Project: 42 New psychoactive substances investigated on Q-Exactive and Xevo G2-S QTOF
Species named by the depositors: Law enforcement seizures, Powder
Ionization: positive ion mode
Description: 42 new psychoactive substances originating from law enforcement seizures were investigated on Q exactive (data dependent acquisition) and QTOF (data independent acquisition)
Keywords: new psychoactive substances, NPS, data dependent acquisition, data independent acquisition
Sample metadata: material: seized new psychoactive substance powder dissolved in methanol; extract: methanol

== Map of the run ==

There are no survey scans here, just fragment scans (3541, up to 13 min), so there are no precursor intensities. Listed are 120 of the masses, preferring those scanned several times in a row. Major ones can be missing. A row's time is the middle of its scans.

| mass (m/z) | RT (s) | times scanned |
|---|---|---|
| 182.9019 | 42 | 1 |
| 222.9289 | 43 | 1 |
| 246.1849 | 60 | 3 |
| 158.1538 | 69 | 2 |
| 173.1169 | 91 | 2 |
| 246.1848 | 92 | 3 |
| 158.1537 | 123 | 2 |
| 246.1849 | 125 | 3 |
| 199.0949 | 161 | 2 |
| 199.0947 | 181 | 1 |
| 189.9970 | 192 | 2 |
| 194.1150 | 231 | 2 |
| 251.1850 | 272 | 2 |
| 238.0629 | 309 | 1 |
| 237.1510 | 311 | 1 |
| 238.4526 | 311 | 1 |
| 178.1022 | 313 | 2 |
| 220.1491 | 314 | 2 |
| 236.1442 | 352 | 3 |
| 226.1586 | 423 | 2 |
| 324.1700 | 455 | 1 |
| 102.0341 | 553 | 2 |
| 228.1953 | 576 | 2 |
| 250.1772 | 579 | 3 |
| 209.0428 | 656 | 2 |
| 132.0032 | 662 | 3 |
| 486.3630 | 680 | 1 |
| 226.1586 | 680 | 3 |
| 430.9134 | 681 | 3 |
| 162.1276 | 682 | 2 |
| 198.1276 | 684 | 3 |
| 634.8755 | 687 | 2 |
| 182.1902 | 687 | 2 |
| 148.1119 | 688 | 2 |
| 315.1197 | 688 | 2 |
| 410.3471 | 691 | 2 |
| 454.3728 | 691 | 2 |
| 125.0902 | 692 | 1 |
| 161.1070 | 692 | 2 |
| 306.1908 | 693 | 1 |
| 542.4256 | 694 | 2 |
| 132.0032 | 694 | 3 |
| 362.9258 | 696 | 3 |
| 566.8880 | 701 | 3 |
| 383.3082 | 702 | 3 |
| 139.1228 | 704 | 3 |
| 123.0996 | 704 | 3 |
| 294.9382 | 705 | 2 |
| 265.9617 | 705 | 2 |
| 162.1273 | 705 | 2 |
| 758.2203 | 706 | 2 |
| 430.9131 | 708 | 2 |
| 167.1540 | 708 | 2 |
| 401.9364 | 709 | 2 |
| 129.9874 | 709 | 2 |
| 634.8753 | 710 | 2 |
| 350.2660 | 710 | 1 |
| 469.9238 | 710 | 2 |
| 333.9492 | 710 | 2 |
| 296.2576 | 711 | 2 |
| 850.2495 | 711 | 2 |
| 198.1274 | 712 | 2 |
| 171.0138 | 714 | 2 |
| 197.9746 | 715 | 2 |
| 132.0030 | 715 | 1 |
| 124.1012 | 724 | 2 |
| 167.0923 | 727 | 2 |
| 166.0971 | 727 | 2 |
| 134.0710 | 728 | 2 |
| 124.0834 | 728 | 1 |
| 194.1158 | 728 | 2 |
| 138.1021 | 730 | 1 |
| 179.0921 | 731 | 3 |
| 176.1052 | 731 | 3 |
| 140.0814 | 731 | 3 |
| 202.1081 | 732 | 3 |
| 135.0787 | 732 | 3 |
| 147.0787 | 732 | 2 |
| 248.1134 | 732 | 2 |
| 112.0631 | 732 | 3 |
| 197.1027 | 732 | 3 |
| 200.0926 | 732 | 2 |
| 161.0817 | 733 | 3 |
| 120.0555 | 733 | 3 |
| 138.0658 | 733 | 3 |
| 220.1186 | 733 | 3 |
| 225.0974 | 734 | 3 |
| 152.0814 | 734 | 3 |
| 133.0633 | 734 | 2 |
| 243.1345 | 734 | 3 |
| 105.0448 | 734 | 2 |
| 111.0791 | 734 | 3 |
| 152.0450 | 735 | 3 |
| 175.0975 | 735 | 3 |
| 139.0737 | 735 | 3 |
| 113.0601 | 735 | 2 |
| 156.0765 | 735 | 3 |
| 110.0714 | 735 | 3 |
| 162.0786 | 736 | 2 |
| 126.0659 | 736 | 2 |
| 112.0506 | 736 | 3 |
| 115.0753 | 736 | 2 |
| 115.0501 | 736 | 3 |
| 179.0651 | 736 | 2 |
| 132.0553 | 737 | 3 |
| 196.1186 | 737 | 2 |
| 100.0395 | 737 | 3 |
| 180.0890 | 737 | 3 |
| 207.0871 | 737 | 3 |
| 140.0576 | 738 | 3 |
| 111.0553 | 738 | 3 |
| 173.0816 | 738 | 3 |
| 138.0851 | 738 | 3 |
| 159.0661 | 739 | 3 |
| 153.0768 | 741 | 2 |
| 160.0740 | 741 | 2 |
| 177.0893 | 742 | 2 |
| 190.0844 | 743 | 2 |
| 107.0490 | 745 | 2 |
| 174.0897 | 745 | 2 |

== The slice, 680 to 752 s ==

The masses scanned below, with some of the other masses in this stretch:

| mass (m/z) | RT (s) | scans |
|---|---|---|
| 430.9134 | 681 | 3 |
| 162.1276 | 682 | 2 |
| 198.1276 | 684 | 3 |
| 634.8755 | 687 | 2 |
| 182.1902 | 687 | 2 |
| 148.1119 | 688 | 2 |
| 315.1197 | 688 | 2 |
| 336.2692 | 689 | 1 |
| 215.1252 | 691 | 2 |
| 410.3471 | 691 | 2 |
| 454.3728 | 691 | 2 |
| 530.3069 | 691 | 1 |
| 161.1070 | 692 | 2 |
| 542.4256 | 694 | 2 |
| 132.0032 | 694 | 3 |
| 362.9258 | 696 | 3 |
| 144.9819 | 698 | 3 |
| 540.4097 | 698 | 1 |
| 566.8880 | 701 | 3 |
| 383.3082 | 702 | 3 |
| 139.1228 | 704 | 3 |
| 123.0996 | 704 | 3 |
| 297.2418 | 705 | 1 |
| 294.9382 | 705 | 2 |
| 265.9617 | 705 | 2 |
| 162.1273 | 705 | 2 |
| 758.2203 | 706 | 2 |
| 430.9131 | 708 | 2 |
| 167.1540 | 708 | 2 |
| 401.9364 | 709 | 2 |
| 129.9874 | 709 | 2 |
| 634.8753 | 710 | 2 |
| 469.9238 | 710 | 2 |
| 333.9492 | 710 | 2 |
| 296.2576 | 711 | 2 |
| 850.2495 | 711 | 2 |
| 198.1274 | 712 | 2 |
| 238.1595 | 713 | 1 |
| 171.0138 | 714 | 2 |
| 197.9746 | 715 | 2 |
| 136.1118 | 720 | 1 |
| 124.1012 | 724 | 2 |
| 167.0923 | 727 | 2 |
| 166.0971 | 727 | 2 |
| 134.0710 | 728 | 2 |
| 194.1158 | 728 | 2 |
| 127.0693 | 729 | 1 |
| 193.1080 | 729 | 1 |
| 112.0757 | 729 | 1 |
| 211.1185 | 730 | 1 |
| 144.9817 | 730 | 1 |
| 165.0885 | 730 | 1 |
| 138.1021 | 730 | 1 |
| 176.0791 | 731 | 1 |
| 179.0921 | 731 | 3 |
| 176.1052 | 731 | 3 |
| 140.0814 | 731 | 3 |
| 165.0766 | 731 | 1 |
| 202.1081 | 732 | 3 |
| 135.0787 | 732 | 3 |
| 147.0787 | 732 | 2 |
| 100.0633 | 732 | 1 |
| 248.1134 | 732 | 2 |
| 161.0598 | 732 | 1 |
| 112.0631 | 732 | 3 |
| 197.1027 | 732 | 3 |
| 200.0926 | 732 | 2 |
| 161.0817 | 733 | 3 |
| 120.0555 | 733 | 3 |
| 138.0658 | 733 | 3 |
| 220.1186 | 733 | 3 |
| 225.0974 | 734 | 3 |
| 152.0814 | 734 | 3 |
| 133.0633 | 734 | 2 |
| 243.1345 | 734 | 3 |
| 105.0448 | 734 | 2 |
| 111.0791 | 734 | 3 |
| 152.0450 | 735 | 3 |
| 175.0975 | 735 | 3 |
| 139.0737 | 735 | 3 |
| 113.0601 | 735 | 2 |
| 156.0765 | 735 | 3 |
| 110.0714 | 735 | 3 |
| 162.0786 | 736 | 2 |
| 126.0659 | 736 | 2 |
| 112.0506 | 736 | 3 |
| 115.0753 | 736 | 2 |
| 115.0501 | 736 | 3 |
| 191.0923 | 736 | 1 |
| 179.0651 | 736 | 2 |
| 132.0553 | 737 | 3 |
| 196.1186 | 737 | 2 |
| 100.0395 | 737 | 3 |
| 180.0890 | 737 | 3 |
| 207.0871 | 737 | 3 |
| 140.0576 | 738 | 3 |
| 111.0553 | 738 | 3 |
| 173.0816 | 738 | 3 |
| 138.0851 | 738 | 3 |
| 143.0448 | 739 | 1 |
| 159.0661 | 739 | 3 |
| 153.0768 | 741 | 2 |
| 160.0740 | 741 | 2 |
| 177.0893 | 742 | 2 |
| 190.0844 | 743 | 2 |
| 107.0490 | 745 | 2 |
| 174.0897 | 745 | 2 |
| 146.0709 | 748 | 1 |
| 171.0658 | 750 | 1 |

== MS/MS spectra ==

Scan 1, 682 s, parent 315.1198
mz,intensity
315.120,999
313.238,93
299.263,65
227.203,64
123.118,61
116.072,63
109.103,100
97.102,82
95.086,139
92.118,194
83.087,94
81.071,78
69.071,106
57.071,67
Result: Small ions: 123.118 C9H15+, 116.072 C5H10NO2+, 109.103 C8H13+, 97.102 C7H13+, 95.086 C7H11+, 83.087 C6H11+, 81.071 C6H9+, 69.071 C5H9+, 57.071 C4H9+.

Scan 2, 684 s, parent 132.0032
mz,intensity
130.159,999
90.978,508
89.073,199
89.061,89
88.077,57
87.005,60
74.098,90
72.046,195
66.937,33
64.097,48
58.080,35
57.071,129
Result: Not annotated.

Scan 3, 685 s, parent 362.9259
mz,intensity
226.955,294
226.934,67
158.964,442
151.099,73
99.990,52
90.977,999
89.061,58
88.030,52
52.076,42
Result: Reads as salt cluster ion. Estimated probability 0.94.

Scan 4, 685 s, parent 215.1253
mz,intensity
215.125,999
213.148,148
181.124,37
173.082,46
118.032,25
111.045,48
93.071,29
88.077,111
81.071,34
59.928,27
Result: Unknown.

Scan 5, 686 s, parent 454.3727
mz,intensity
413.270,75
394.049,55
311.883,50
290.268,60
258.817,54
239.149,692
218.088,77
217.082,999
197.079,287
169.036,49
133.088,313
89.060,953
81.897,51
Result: Ion formula C23H52NO7+; adduct and structure open. A better scan would help confirm this. Estimated probability 0.94.
Annotated peaks: 290.268 C16H36NO3+; 239.149 C10H23O6+; 169.036 C4H9O7+; 133.088 C6H13O3+; 89.060 C4H9O2+

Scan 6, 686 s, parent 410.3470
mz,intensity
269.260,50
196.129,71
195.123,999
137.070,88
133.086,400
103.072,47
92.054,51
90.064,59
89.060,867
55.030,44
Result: Ion C21H48NO6+, likely [M+NH4]+ of C21H44O6; structure open. Estimated probability 0.82.
Annotated peaks: 195.123 C8H19O5+

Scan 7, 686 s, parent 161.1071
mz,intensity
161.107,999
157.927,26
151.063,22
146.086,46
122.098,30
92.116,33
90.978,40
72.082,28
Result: Ion formula probably C10H13N2+. A better scan would help confirm this.

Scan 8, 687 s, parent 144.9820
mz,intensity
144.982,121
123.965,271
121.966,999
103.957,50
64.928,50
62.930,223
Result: Reads as inorganic or metal-containing ion. Estimated probability 0.80.

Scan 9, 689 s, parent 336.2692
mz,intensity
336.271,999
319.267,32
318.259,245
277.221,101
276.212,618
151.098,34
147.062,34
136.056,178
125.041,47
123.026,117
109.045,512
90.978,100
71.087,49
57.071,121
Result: Precursor loses H2O to 318.259. Small ions: 71.087 C5H11+, 57.071 C4H9+.

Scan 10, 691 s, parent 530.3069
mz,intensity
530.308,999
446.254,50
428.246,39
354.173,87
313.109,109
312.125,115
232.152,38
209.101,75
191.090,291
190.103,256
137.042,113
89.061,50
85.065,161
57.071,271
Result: Small ions: 89.061 C4H9O2+, 57.071 C4H9+.

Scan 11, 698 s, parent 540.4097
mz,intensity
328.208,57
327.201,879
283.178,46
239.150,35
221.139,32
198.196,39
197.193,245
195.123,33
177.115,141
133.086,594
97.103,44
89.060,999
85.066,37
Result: Ion C27H58NO9+, likely [M+NH4]+ of C27H54O9; structure open. Estimated probability 0.96.
Annotated peaks: 327.201 C14H31O8+; 133.086 C6H13O3+; 97.103 C7H13+; 89.060 C4H9O2+

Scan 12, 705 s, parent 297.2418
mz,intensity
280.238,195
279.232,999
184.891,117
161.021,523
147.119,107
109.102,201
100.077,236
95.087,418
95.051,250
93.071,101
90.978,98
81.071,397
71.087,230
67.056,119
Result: Ion formula C18H33O3+; adduct and structure open. Estimated probability 0.97.
Annotated peaks: 279.232 C18H31O2+ loss of H2O; 147.119 C11H15+; 109.102 C8H13+; 95.087 C7H11+; 95.051 C6H7O+; 93.071 C7H9+; 81.071 C6H9+; 71.087 C5H11+; 67.056 C5H7+

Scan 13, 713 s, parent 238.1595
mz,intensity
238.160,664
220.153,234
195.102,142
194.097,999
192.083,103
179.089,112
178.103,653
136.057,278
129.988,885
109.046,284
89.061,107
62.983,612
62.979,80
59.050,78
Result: Small ions: 89.061 C4H9O2+, 59.050 C3H7O+.

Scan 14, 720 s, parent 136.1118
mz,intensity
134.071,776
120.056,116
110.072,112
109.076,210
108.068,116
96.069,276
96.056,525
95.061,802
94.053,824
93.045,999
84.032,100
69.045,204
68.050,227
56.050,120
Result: Ion formula probably C9H14N+. Some main peaks are unassigned, so the spectrum may be mixed.

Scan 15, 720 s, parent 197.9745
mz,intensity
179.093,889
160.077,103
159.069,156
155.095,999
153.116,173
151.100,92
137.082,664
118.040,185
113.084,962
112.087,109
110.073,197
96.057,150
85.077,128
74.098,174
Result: Not annotated.

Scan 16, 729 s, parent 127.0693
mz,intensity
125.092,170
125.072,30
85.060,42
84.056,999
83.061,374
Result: Ion C5H8N3O+, likely [M+H]+ of C5H7N3O; structure open. What was isolated is the M+1 isotope of that ion. Estimated probability 0.78.

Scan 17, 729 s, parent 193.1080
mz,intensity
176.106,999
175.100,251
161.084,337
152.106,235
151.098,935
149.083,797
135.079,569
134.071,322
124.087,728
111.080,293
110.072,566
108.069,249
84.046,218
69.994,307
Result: Ion formula probably C9H13N4O+. Estimated probability 0.75.
Annotated peaks: 151.098 C7H11N4+ loss of C2H2O; 149.083 C7H9N4+ loss of C2H4O; 134.071 C7H8N3+ loss of C2H5NO; 124.087 C6H10N3+ loss of C3H3NO; 110.072 C5H8N3+ loss of C4H5NO; 84.046 C4H6NO+

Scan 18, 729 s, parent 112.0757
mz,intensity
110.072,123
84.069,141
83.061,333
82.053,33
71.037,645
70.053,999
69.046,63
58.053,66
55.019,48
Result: Ion formula probably C6H10NO+. Some main peaks are unassigned, so the spectrum may be mixed.

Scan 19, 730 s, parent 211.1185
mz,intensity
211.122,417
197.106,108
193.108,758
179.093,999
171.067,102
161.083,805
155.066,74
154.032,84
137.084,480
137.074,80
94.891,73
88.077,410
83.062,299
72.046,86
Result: Ion C9H15N4O2+, likely [M+H]+ of C9H14N4O2; structure open. Estimated probability 0.88.
Annotated peaks: 211.122 C9H15N4O2+ (precursor); 193.108 C9H13N4O+ loss of H2O; 179.093 C8H11N4O+ loss of CH4O; 161.083 C8H9N4+; 137.084 C6H9N4+ loss of C3H6O2; 88.077 C4H10NO+; 83.062 C4H7N2+; 72.046 C3H6NO+

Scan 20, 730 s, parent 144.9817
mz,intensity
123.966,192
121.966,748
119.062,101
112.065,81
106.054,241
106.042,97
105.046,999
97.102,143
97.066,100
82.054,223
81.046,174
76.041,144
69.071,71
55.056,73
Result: Reads as inorganic or metal-containing ion. A better scan would help confirm this. Estimated probability 0.74.

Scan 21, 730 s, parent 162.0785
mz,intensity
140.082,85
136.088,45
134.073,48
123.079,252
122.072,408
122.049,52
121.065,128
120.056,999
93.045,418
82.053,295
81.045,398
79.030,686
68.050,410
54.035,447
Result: Ion formula probably C7H8N5+. This spectrum alone may not be enough to confirm it. Estimated probability 0.54.
Annotated peaks: 122.072 C6H8N3+ loss of CN2; 120.056 C6H6N3+ loss of CH2N2; 93.045 C5H5N2+ loss of C2H3N3; 81.045 C4H5N2+ loss of C3H3N3; 79.030 C4H3N2+ loss of C3H5N3; 68.050 C4H6N+ loss of C3H2N4; 54.035 C3H4N+

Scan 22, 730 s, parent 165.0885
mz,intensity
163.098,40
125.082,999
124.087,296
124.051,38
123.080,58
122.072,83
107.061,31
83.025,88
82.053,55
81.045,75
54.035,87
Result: Ion formula C8H14NaO2+; adduct and structure open. This ion alone may not settle the call. Some main peaks are unassigned, so the spectrum may be mixed.

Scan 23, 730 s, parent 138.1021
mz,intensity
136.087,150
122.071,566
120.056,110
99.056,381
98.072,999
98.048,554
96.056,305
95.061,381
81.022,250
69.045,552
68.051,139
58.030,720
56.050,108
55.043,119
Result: Ion C7H12N3+, likely [M+H]+ of C7H11N3; structure open. Estimated probability 0.86.
Annotated peaks: 122.071 C6H8N3+ loss of CH4; 98.072 C4H8N3+ loss of C3H4; 96.056 C4H6N3+ loss of C3H6; 95.061 C5H7N2+ loss of C2H5N; 69.045 C3H5N2+ loss of C4H7N; 68.051 C4H6N+ loss of C3H6N2; 56.050 C3H6N+ loss of C4H6N2

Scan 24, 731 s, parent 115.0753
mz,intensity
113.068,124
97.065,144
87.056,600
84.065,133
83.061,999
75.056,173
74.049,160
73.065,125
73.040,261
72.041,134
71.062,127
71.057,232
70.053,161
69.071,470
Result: Ion C6H11O2+, likely [M+H]+ of C6H10O2; structure open. Some main peaks are unassigned, so the spectrum may be mixed.

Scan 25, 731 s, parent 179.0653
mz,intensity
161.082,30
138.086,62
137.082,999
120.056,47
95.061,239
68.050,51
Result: Small ions: 95.061 C5H7N2+, 68.050 C4H6N+.

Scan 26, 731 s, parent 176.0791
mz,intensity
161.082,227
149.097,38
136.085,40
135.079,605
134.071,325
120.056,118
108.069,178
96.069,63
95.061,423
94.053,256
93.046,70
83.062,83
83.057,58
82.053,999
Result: Small ions: 95.061 C5H7N2+, 83.062 C4H7N2+.

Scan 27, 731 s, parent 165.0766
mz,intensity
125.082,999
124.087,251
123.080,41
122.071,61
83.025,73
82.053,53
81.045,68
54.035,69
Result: Ion formula probably C7H9N4O+. This ion alone may not settle the call. Estimated probability 0.65.
Annotated peaks: 122.071 C6H8N3+ loss of HNCO; 83.025 C3H3N2O+ loss of C4H6N2; 81.045 C4H5N2+ loss of C3H4N2O; 54.035 C3H4N+

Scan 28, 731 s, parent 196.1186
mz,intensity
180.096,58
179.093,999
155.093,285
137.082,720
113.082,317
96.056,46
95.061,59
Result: Ion C8H14N5O+, likely [M+H]+ of C8H13N5O; structure open. Estimated probability 0.77.
Annotated peaks: 179.093 C8H11N4O+ loss of NH3; 155.093 C6H11N4O+ loss of C2H3N; 137.082 C6H9N4+ loss of C2H5NO; 113.082 C4H9N4+ loss of C4H5NO; 96.056 C4H6N3+; 95.061 C5H7N2+

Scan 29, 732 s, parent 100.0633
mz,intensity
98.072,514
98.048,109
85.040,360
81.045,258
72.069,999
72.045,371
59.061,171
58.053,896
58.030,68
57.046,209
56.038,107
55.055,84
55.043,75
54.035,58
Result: Precursor loses CO to 72.069, C2H2O to 58.053. Small ions: 85.040 C3H5N2O+, 72.045 C3H6NO+, 59.061 C2H7N2+, 58.030 C2H4NO+, 57.046 C2H5N2+, 55.055 C4H7+, 54.035 C3H4N+.

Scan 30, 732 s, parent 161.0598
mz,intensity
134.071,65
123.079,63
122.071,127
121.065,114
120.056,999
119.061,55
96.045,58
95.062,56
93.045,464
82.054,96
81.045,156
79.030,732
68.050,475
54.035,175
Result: Small ions: 95.062 C5H7N2+, 81.045 C4H5N2+, 68.050 C4H6N+, 54.035 C3H4N+.

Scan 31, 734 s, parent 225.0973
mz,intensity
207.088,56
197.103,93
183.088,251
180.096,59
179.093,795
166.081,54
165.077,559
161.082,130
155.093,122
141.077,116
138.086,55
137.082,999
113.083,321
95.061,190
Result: Ion C9H13N4O3+, likely [M+H]+ of C9H12N4O3; structure open. Estimated probability 0.85.
Annotated peaks: 207.088 C9H11N4O2+ loss of H2O; 197.103 C8H13N4O2+ loss of CO; 183.088 C7H11N4O2+ loss of C2H2O; 179.093 C8H11N4O+ loss of CH2O2; 165.077 C7H9N4O+ loss of C2H4O2; 161.082 C8H9N4+ loss of CH2O2 + H2O; 155.093 C6H11N4O+ loss of C3H2O2; 141.077 C5H9N4O+ loss of C4H4O2; 137.082 C6H9N4+ loss of C3H4O3; 113.083 C4H9N4+; 95.061 C5H7N2+

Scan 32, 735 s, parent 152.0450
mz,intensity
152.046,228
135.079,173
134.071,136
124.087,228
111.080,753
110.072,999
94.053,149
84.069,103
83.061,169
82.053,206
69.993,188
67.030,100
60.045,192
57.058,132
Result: Small ions: 83.061 C4H7N2+, 67.030 C3H3N2+, 60.045 C2H6NO+.

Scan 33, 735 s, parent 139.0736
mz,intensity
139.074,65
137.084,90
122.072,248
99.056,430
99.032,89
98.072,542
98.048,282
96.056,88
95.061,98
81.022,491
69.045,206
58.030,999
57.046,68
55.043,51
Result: Small ions: 99.056 C4H7N2O+, 95.061 C5H7N2+, 69.045 C3H5N2+.

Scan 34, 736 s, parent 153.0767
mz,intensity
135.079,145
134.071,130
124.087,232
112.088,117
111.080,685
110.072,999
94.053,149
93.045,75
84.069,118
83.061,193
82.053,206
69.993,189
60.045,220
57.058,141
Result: Ion formula probably C6H9N4O+. This ion alone may not settle the call. Estimated probability 0.86.
Annotated peaks: 110.072 C5H8N3+ loss of HNCO; 93.045 C5H5N2+ loss of CH4N2O; 83.061 C4H7N2+ loss of C2H2N2O; 60.045 C2H6NO+ loss of C4H3N3

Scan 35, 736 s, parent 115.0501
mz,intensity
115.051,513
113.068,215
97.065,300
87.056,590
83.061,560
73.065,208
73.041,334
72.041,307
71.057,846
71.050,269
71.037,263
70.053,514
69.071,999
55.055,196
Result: Ion C4H7N2O2+, likely [M+H]+ of C4H6N2O2; structure open.

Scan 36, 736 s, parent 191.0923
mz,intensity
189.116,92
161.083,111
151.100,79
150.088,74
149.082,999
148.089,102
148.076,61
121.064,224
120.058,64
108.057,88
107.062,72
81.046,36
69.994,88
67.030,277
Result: Ion C9H11N4O+, likely [M+H]+ of C9H10N4O; structure open. Estimated probability 0.77.
Annotated peaks: 161.083 C8H9N4+ loss of CH2O; 149.082 C7H9N4+ loss of C2H2O; 148.089 C8H10N3+ loss of HNCO; 108.057 C5H6N3+ loss of C4H5NO; 107.062 C6H7N2+ loss of C3H4N2O; 67.030 C3H3N2+

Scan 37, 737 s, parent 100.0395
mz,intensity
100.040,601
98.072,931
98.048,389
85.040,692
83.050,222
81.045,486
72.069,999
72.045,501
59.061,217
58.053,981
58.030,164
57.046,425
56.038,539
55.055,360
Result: Ion formula probably C4H6NO2+. This spectrum alone may not be enough to confirm it. Some main peaks are unassigned, so the spectrum may be mixed.

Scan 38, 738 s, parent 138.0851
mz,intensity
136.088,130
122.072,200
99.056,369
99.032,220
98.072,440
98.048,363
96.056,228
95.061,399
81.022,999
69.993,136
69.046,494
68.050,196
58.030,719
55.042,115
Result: Not annotated.

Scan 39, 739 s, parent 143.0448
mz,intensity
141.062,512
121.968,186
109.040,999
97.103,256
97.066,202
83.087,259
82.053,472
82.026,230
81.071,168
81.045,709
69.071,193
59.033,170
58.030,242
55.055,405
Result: Ion C5H7N2O3+, likely [M+H]+ of C5H6N2O3; structure open.

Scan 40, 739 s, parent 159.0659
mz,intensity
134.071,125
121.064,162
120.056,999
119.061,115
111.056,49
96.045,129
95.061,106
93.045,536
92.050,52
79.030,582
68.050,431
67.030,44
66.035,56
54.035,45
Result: Ion formula probably C8H7N4+. This spectrum alone may not be enough to confirm it. Estimated probability 0.66.
Annotated peaks: 120.056 C6H6N3+ loss of C2HN; 119.061 C7H7N2+ loss of CN2; 93.045 C5H5N2+ loss of C3H2N2; 92.050 C6H6N+ loss of C2HN3; 79.030 C4H3N2+ loss of C4H4N2; 67.030 C3H3N2+ loss of C5H4N2; 66.035 C4H4N+ loss of C4H3N3; 54.035 C3H4N+

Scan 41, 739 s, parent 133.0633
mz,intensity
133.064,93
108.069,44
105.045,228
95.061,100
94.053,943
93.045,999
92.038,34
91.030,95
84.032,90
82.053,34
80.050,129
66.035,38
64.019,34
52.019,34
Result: Small ions: 95.061 C5H7N2+, 80.050 C5H6N+.

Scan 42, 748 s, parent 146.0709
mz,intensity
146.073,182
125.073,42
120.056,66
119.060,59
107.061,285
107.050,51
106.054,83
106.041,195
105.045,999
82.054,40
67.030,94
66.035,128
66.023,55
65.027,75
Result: Ion formula C8H8N3+; adduct and structure open. Estimated probability 0.95.
Annotated peaks: 146.073 C8H8N3+ (precursor); 120.056 C6H6N3+ loss of C2H2; 119.060 C7H7N2+ loss of HCN; 107.061 C6H7N2+ loss of C2HN; 106.041 C5H4N3+ loss of C3H4; 105.045 C6H5N2+ loss of C2H3N; 67.030 C3H3N2+ loss of C5H5N; 66.035 C4H4N+ loss of C4H4N2

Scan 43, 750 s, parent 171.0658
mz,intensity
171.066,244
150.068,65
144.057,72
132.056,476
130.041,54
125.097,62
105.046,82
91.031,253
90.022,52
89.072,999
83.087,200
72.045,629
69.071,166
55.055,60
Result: Ion formula probably C9H7N4+. This ion alone may not settle the call.

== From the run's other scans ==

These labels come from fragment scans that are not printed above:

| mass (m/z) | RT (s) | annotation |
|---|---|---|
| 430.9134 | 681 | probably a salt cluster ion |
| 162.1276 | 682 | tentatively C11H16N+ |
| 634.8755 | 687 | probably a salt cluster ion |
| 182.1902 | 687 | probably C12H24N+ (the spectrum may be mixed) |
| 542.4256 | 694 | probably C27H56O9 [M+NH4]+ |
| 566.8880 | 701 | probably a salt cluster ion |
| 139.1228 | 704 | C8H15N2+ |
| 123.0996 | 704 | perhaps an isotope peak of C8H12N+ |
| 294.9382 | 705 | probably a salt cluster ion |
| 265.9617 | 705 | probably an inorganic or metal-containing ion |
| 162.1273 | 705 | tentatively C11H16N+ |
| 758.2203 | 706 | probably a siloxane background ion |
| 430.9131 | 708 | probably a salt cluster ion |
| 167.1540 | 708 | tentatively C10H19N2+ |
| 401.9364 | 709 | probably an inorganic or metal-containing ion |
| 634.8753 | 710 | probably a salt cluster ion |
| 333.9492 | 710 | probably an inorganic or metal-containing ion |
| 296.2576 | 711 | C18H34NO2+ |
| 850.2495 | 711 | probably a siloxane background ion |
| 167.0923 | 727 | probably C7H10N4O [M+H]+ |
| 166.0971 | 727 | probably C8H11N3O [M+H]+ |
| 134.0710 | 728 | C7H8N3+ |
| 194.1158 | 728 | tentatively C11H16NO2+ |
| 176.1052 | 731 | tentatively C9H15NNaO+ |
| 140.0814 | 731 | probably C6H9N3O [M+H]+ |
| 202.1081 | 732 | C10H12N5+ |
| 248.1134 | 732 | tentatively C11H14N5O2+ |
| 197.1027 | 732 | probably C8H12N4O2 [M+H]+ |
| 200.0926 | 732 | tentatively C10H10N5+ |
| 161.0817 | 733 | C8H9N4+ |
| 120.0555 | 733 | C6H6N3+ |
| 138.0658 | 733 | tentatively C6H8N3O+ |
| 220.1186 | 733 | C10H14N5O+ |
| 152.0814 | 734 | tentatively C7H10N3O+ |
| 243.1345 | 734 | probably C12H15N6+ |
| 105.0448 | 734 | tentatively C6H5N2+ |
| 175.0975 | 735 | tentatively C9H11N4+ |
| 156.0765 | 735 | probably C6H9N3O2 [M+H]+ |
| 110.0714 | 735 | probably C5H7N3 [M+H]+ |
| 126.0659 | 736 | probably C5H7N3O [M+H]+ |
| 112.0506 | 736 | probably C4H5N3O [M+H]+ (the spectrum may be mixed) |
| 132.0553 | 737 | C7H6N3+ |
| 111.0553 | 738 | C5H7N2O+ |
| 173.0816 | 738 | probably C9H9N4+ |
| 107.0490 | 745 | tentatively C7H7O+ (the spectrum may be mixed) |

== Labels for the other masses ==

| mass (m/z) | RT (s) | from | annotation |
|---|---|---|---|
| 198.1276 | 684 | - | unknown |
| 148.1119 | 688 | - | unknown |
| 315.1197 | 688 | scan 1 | unknown |
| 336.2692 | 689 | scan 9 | unknown |
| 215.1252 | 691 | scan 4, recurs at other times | unknown (perhaps background, or a peak's tail) |
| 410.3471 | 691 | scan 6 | probably C21H44O6 [M+NH4]+ |
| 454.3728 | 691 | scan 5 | probably C23H52NO7+ |
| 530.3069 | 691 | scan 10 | unknown |
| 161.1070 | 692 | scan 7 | tentatively C10H13N2+ |
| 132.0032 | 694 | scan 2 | unknown |
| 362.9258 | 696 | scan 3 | probably a salt cluster ion |
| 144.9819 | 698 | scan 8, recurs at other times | probably an inorganic or metal-containing ion (perhaps background, or a peak's tail) |
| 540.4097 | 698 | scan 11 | probably C27H54O9 [M+NH4]+, in a PEG-type series, so probably a contaminant |
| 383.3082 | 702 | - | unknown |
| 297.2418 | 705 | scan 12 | C18H33O3+ |
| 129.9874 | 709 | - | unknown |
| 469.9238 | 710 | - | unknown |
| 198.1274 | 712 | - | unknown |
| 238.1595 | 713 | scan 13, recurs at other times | unknown (perhaps background, or a peak's tail) |
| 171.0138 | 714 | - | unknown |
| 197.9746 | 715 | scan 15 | unknown |
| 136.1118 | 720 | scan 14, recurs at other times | tentatively C9H14N+ (the spectrum may be mixed) (perhaps background, or a peak's tail) |
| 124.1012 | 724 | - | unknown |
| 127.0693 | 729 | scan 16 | perhaps an isotope peak of C5H8N3O+ |
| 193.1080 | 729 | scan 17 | tentatively C9H13N4O+ |
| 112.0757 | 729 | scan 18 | tentatively C6H10NO+ (the spectrum may be mixed) |
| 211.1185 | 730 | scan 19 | probably C9H14N4O2 [M+H]+ |
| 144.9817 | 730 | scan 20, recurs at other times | probably an inorganic or metal-containing ion (perhaps background, or a peak's tail) |
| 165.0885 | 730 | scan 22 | probably C8H14NaO2+ (the spectrum may be mixed) |
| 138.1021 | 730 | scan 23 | probably C7H11N3 [M+H]+ |
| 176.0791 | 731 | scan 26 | unknown |
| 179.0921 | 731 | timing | probably [M+H-H2O]+ of the molecule that gives 197.1027 (C8H12N4O2) |
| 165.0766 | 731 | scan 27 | tentatively C7H9N4O+ |
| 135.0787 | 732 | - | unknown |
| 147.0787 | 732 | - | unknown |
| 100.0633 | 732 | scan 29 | unknown |
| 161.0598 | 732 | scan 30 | unknown |
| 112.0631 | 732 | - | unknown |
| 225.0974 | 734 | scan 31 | probably C9H12N4O3 [M+H]+ |
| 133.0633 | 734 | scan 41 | unknown |
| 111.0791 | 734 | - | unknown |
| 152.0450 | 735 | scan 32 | unknown |
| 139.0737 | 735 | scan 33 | unknown |
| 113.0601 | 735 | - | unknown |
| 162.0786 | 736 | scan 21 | tentatively C7H8N5+ |
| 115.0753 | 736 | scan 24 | probably C6H10O2 [M+H]+ (the spectrum may be mixed) |
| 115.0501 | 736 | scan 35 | probably C4H6N2O2 [M+H]+ |
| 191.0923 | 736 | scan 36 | probably C9H10N4O [M+H]+ |
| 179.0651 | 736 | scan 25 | unknown |
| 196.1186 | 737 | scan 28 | probably C8H13N5O [M+H]+ |
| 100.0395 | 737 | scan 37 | tentatively C4H6NO2+ (the spectrum may be mixed) |
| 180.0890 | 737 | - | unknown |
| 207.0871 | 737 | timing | probably [M+H-H2O]+ of the molecule that gives 225.0974 (C9H12N4O3) |
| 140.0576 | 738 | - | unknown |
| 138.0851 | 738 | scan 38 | unknown |
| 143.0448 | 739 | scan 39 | probably C5H6N2O3 [M+H]+ |
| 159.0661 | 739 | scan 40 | tentatively C8H7N4+ |
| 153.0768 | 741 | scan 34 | tentatively C6H9N4O+ |
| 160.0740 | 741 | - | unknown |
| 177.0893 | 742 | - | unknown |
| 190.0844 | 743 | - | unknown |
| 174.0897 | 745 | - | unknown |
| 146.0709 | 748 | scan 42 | C8H8N3+ |
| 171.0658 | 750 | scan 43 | tentatively C9H7N4+ |

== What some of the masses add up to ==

- At 732 s, 2 masses probably come from one molecule, C8H12N4O2: 197.1027 [M+H]+ and 179.0921 [M+H-H2O]+.
- At 734 s, 2 masses probably come from one molecule, C9H12N4O3: 225.0974 [M+H]+ and 207.0871 [M+H-H2O]+.